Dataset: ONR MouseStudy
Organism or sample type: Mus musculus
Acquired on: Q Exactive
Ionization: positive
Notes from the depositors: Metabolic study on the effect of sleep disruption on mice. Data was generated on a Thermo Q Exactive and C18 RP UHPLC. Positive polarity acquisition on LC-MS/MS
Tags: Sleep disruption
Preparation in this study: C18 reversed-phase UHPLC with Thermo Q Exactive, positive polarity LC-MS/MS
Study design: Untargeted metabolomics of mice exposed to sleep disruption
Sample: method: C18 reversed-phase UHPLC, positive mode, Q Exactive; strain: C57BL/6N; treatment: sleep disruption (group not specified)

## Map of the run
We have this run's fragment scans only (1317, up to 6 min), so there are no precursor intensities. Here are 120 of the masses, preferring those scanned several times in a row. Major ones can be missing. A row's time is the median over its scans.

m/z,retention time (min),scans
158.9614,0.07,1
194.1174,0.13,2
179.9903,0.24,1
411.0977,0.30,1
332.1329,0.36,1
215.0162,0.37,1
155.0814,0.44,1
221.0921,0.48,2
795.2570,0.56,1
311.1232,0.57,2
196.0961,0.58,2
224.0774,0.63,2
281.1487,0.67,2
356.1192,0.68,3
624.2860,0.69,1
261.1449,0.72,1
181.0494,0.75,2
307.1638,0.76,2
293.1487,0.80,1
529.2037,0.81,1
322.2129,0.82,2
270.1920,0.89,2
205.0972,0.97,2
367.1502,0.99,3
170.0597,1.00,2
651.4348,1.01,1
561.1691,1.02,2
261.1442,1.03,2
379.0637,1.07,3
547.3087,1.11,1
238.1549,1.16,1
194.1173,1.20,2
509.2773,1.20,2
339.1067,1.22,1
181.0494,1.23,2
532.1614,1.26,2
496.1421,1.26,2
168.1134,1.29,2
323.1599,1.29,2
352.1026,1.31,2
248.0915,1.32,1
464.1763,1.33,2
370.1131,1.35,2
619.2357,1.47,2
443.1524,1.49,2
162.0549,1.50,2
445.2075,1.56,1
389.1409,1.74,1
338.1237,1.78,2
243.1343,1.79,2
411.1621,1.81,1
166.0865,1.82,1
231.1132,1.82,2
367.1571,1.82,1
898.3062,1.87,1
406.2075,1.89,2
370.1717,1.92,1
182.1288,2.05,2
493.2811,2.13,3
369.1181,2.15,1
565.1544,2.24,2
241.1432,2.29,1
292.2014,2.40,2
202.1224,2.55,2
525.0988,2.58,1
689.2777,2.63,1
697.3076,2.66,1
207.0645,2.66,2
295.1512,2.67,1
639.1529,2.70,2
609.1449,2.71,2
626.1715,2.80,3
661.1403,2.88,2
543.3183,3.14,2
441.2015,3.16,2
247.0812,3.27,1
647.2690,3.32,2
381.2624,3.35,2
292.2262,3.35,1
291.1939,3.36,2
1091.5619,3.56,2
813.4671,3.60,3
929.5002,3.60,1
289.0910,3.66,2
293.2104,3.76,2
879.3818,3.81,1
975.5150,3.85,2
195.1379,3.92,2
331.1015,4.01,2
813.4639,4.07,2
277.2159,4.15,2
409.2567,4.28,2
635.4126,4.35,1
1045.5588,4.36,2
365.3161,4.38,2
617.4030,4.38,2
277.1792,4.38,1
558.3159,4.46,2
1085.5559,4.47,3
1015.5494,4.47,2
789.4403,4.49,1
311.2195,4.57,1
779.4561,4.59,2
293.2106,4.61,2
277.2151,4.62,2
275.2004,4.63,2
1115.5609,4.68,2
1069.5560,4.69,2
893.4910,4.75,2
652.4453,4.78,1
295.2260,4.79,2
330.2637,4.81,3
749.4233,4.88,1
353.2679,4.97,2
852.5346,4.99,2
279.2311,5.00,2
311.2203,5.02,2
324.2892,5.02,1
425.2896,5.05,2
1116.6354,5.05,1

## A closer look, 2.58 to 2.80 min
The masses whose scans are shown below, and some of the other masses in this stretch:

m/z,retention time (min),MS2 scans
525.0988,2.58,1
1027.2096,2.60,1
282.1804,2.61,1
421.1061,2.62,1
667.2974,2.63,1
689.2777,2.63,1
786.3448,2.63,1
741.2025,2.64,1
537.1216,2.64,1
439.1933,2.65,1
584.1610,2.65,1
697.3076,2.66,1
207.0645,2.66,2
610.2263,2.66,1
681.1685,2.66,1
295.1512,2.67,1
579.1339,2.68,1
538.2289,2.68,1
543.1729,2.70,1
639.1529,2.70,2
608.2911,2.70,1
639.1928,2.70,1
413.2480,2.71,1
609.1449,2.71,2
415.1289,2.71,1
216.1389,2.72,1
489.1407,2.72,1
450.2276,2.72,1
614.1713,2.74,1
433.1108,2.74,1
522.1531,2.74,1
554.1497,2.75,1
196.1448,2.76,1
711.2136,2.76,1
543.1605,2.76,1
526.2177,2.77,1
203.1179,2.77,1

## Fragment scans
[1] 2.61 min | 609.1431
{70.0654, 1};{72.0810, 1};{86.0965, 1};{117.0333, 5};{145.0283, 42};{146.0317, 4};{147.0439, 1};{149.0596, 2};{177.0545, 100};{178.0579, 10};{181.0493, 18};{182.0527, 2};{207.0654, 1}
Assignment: Tentative composition C27H29O16+.
Assigned peaks: 181.0493 C9H9O4+ | 177.0545 C10H9O3+ | 145.0283 C9H5O2+ | 117.0333 C8H5O+

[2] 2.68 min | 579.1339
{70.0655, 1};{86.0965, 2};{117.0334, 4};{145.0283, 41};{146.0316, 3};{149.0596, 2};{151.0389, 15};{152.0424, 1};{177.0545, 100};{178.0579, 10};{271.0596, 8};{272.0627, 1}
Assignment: Tentative composition C26H27O15+.
Assigned peaks: 271.0596 C15H11O5+ | 177.0545 C10H9O3+ | 151.0389 C8H7O3+ | 145.0283 C9H5O2+ | 117.0334 C8H5O+

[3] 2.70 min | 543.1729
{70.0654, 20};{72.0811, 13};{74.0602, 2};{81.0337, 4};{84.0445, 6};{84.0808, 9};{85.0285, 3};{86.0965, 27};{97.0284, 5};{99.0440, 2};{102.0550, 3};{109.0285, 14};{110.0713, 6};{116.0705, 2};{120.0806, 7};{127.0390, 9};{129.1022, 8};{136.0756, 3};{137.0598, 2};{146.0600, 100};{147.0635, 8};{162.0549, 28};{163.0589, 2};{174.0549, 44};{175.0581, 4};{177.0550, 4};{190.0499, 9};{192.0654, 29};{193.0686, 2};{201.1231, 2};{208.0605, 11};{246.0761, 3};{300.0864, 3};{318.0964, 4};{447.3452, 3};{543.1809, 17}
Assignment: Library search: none. No formula scored well. Fragments with one fitting formula: 120.0806 C8H10N+, 86.0965 C5H12N+, 84.0808 C5H10N+, 84.0445 C4H6NO+, 72.0811 C4H10N+, 70.0654 C4H8N+.

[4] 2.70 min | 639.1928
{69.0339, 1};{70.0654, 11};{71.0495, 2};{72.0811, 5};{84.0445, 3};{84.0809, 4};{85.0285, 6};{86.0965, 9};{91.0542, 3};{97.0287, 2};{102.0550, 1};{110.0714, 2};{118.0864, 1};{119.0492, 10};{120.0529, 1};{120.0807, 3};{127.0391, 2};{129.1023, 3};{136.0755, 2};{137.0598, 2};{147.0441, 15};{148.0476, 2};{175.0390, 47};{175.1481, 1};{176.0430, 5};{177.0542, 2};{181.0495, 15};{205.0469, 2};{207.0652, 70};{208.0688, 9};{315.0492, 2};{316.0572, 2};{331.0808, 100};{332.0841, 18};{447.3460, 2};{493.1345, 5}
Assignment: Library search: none. No formula scored well. Fragments with one fitting formula: 86.0965 C5H12N+, 85.0285 C4H5O2+, 72.0811 C4H10N+, 70.0654 C4H8N+.

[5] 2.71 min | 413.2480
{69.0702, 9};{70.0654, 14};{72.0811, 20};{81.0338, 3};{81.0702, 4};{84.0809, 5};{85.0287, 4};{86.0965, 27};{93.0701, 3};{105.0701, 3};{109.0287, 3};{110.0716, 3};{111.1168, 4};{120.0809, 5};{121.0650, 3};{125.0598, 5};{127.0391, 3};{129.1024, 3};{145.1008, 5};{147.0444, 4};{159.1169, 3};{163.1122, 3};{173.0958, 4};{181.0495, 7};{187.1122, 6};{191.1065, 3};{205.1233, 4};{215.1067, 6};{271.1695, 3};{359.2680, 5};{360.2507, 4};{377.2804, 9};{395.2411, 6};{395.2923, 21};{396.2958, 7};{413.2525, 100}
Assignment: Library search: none. No formula scored well. Fragments with one fitting formula: 163.1122 C11H15O+, 159.1169 C12H15+, 145.1008 C11H13+, 121.0650 C8H9O+, 120.0809 C8H10N+, 111.1168 C8H15+, 109.0287 C6H5O2+, 105.0701 C8H9+, 93.0701 C7H9+, 86.0965 C5H12N+, 85.0287 C4H5O2+, 84.0809 C5H10N+, 81.0702 C6H9+, 81.0338 C5H5O+, 72.0811 C4H10N+, 70.0654 C4H8N+, 69.0702 C5H9+.

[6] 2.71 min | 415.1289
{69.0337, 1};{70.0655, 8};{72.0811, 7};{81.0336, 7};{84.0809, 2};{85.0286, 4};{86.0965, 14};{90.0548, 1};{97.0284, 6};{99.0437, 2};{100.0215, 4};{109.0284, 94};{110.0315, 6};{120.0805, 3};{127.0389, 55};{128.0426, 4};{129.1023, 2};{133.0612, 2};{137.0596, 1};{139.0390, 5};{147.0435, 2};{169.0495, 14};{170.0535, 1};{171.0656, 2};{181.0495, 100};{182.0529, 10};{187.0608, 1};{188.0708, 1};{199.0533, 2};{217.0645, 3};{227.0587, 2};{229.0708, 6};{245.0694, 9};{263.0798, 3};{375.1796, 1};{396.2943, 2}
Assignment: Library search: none. No formula scored well. Fragments with one fitting formula: 86.0965 C5H12N+, 72.0811 C4H10N+, 70.0655 C4H8N+.

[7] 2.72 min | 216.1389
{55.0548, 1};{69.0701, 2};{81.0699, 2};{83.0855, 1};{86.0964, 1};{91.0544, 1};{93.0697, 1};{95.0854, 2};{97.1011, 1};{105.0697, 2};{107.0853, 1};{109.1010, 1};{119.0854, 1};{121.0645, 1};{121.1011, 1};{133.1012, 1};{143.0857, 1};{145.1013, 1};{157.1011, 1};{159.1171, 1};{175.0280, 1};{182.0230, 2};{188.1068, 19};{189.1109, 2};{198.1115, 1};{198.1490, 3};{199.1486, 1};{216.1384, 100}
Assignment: C14H18NO+; most likely C14H17NO as [M+H]+. No structure assigned. A better scan would help confirm this.
Assigned peaks: 216.1384 C14H18NO+ (precursor) | 188.1068 C12H14NO+ (C2H4 lost) | 159.1171 C12H15+ (C2H3NO lost) | 157.1011 C12H13+ (C2H5NO lost) | 145.1013 C11H13+ (C3H5NO lost) | 143.0857 C11H11+ (C3H7NO lost) | 133.1012 C10H13+ (C4H5NO lost) | 121.1011 C9H13+ (C5H5NO lost) | 121.0645 C8H9O+ (C6H9N lost) | 119.0854 C9H11+ (C5H7NO lost) | 109.1010 C8H13+ | 107.0853 C8H11+ | 105.0697 C8H9+ | 95.0854 C7H11+ | 93.0697 C7H9+ | 91.0544 C7H7+ | 86.0964 C5H12N+ | 83.0855 C6H11+ | 81.0699 C6H9+ | 69.0701 C5H9+

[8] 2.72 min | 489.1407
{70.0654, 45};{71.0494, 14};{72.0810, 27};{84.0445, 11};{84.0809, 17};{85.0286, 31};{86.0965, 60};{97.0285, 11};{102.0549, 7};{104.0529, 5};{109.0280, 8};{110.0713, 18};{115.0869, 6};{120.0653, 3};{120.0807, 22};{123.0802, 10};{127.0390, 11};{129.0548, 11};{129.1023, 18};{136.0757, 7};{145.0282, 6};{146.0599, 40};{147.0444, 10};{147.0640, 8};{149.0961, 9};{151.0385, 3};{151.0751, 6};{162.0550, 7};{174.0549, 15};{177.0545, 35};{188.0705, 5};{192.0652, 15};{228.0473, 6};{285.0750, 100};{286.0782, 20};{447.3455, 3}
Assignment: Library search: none. No formula scored well. Fragments with one fitting formula: 129.0548 C6H9O3+, 120.0807 C8H10N+, 115.0869 C5H11N2O+, 102.0549 C4H8NO2+, 86.0965 C5H12N+, 85.0286 C4H5O2+, 84.0809 C5H10N+, 84.0445 C4H6NO+, 72.0810 C4H10N+, 71.0494 C4H7O+, 70.0654 C4H8N+.

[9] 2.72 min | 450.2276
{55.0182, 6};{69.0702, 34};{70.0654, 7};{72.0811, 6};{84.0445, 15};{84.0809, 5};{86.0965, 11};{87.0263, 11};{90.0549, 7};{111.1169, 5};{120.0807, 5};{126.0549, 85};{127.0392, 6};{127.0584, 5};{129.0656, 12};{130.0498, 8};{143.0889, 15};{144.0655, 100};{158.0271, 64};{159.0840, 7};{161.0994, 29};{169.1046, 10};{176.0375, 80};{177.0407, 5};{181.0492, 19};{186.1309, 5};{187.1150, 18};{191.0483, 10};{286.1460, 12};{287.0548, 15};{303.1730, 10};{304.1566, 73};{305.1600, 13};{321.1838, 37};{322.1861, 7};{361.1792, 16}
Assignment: C19H36N3O7S+; most likely C19H35N3O7S as [M+H]+. No structure assigned.
Assigned peaks: 361.1792 C16H29N2O5S+ (C3H7NO2 lost) | 321.1838 C14H29N2O4S+ | 304.1566 C14H26NO4S+ | 303.1730 C14H27N2O3S+ | 286.1460 C14H24NO3S+ | 187.1150 C10H19OS+ | 186.1309 C10H20NS+ | 181.0492 C9H9O4+ | 176.0375 C6H10NO3S+ | 169.1046 C10H17S+ | 161.0994 C8H17OS+ | 159.0840 C8H15OS+ | 158.0271 C6H8NO2S+ | 144.0655 C6H10NO3+ | 143.0889 C8H15S+ | 130.0498 C5H8NO3+ | 129.0656 C5H9N2O2+ | 127.0392 C6H7O3+ | 126.0549 C6H8NO2+ | 120.0807 C8H10N+ | 111.1169 C8H15+ | 90.0549 C3H8NO2+ | 87.0263 C4H7S+ | 86.0965 C5H12N+ | 84.0809 C5H10N+ | 84.0445 C4H6NO+ | 72.0811 C4H10N+ | 70.0654 C4H8N+ | 69.0702 C5H9+ | 55.0182 C3H3O+

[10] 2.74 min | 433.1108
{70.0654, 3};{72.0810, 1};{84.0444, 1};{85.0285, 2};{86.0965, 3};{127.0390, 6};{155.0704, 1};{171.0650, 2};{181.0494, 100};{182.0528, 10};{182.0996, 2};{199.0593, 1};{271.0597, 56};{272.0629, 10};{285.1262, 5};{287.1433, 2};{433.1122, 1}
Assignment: Tentative composition C21H21O10+. A better scan would help confirm this.
Assigned peaks: 433.1122 C21H21O10+ (precursor) | 271.0597 C15H11O5+ | 181.0494 C9H9O4+ | 127.0390 C6H7O3+

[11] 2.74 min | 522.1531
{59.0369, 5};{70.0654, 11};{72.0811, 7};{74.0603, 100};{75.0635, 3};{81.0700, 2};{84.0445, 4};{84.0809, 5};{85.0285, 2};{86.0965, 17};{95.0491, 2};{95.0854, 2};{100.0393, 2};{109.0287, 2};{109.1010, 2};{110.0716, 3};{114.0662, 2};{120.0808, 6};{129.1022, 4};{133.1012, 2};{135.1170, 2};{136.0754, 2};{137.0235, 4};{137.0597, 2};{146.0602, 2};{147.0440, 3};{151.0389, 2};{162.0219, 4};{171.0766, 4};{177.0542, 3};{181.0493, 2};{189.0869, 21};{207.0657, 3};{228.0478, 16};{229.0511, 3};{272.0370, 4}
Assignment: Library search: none. No formula scored well. Fragments with one fitting formula: 120.0808 C8H10N+, 86.0965 C5H12N+, 74.0603 C3H8NO+, 72.0811 C4H10N+, 70.0654 C4H8N+.

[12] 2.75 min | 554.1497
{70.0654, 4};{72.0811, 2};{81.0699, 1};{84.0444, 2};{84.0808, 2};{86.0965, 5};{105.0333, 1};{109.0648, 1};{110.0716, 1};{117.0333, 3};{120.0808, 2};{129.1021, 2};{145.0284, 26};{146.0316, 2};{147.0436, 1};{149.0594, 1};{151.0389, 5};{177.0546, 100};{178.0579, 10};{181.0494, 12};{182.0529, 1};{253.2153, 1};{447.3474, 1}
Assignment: C24H28NO14+; most likely C24H24O14 as [M+NH4]+. No structure assigned.
Assigned peaks: 181.0494 C9H9O4+ | 177.0546 C10H9O3+ | 151.0389 C8H7O3+ | 145.0284 C9H5O2+
Ranked candidates for C24H24O14 [M+NH4]+: COc1cc(C=CC(=O)OC(C(O)C(=O)O)C(O)C(OC(=O)c2ccc(O)c(OC)c2)C(=O)O)ccc1O (in silico), p=7% | COc1cc(C=CC(=O)OC(C(=O)O)C(O)C(O)C(OC(=O)c2ccc(O)c(OC)c2)C(=O)O)ccc1O (in silico), p=6% | other, p=87%

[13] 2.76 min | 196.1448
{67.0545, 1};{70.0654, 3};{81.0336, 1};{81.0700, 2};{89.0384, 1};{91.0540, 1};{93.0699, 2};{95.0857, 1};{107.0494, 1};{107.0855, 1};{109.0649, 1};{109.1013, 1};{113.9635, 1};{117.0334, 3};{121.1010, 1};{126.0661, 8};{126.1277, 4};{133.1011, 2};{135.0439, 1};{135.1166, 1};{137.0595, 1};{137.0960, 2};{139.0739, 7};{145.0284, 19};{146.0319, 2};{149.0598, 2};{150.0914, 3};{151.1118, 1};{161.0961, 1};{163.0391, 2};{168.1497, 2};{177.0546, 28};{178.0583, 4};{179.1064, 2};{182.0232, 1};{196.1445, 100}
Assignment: Tentative composition C10H18N3O+. The call may need more than this one scan.

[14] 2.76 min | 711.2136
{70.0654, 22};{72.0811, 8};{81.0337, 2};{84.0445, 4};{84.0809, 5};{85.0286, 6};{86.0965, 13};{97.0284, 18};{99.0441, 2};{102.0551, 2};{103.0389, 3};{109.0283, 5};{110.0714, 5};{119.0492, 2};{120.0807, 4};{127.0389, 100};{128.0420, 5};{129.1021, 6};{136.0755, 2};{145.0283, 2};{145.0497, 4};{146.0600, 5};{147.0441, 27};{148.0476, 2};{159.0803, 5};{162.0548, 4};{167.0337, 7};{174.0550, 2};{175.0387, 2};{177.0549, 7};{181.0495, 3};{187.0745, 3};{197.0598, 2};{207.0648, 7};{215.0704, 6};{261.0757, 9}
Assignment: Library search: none. No formula scored well. Fragments with one fitting formula: 86.0965 C5H12N+, 85.0286 C4H5O2+, 84.0809 C5H10N+, 72.0811 C4H10N+, 70.0654 C4H8N+.

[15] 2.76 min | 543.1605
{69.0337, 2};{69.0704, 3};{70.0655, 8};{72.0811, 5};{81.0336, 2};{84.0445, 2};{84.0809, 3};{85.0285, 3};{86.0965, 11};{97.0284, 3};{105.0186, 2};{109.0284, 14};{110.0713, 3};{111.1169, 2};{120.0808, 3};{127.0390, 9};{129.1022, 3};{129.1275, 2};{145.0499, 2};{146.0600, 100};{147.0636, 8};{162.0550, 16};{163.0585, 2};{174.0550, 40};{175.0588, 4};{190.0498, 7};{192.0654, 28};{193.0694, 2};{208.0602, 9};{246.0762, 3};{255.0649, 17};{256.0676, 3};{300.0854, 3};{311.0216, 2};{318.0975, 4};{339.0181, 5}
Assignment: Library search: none. No formula scored well. Fragments with one fitting formula: 86.0965 C5H12N+, 72.0811 C4H10N+, 70.0655 C4H8N+.

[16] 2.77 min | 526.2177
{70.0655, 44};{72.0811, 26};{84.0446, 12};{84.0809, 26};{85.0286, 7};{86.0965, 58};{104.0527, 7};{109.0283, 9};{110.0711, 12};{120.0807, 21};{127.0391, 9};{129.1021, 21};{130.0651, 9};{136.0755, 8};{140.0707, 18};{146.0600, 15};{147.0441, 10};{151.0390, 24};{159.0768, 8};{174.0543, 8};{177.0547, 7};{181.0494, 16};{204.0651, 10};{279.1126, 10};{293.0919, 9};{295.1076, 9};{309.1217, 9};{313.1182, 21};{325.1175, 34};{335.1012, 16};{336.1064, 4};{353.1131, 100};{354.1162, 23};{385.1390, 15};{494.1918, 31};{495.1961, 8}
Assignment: Tentative composition C27H32N3O8+.
Assigned peaks: 494.1918 C26H28N3O7+ (CH4O lost) | 385.1390 C20H21N2O6+ | 353.1131 C19H17N2O5+ | 335.1012 C19H15N2O4+ | 325.1175 C18H17N2O4+ | 313.1182 C17H17N2O4+ | 309.1217 C18H17N2O3+ | 295.1076 C17H15N2O3+ | 293.0919 C17H13N2O3+ | 279.1126 C17H15N2O2+ | 204.0651 C11H10NO3+ | 181.0494 C9H9O4+ | 177.0547 C10H9O3+ | 174.0543 C10H8NO2+ | 159.0768 C6H11N2O3+ | 151.0390 C8H7O3+ | 147.0441 C9H7O2+ | 146.0600 C9H8NO+ | 140.0707 C7H10NO2+ | 136.0755 C8H10NO+ | 130.0651 C9H8N+ | 129.1021 C6H13N2O+ | 127.0391 C6H7O3+ | 120.0807 C8H10N+ | 110.0711 C5H8N3+ | 109.0283 C6H5O2+ | 86.0965 C5H12N+ | 85.0286 C4H5O2+ | 84.0809 C5H10N+ | 84.0446 C4H6NO+ | 72.0811 C4H10N+ | 70.0655 C4H8N+

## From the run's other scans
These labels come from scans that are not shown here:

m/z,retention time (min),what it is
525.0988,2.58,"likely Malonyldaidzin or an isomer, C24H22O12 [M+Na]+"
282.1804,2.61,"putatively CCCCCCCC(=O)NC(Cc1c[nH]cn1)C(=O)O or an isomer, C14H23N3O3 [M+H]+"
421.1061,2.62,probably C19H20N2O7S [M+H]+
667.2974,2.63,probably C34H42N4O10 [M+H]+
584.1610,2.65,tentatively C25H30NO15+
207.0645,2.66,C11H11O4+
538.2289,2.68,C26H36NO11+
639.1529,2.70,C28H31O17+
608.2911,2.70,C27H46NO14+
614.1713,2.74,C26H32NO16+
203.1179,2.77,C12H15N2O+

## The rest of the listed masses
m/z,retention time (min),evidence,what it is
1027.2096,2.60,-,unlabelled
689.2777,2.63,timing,probably [M+Na]+ of the molecule that gives 667.2974 (C34H42N4O10)
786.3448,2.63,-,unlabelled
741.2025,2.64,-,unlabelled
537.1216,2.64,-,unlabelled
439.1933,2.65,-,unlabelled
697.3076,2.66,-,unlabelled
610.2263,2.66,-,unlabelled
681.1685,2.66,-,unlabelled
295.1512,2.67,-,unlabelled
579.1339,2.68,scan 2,tentatively C26H27O15+
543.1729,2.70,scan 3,unlabelled
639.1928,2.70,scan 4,unlabelled
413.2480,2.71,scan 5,unlabelled
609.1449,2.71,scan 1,tentatively C27H29O16+
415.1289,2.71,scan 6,unlabelled
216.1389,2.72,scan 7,probably C14H17NO [M+H]+
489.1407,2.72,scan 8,unlabelled
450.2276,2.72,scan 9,probably C19H35N3O7S [M+H]+
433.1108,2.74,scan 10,tentatively C21H21O10+
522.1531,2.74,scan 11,unlabelled
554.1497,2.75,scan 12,probably C24H24O14 [M+NH4]+
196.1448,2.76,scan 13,tentatively C10H18N3O+
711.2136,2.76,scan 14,unlabelled
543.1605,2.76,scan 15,unlabelled
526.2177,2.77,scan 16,tentatively C27H32N3O8+

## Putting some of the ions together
- At 2.63 min, 2 masses probably come from one molecule, C34H42N4O10: 667.2974 [M+H]+ and 689.2777 [M+Na]+.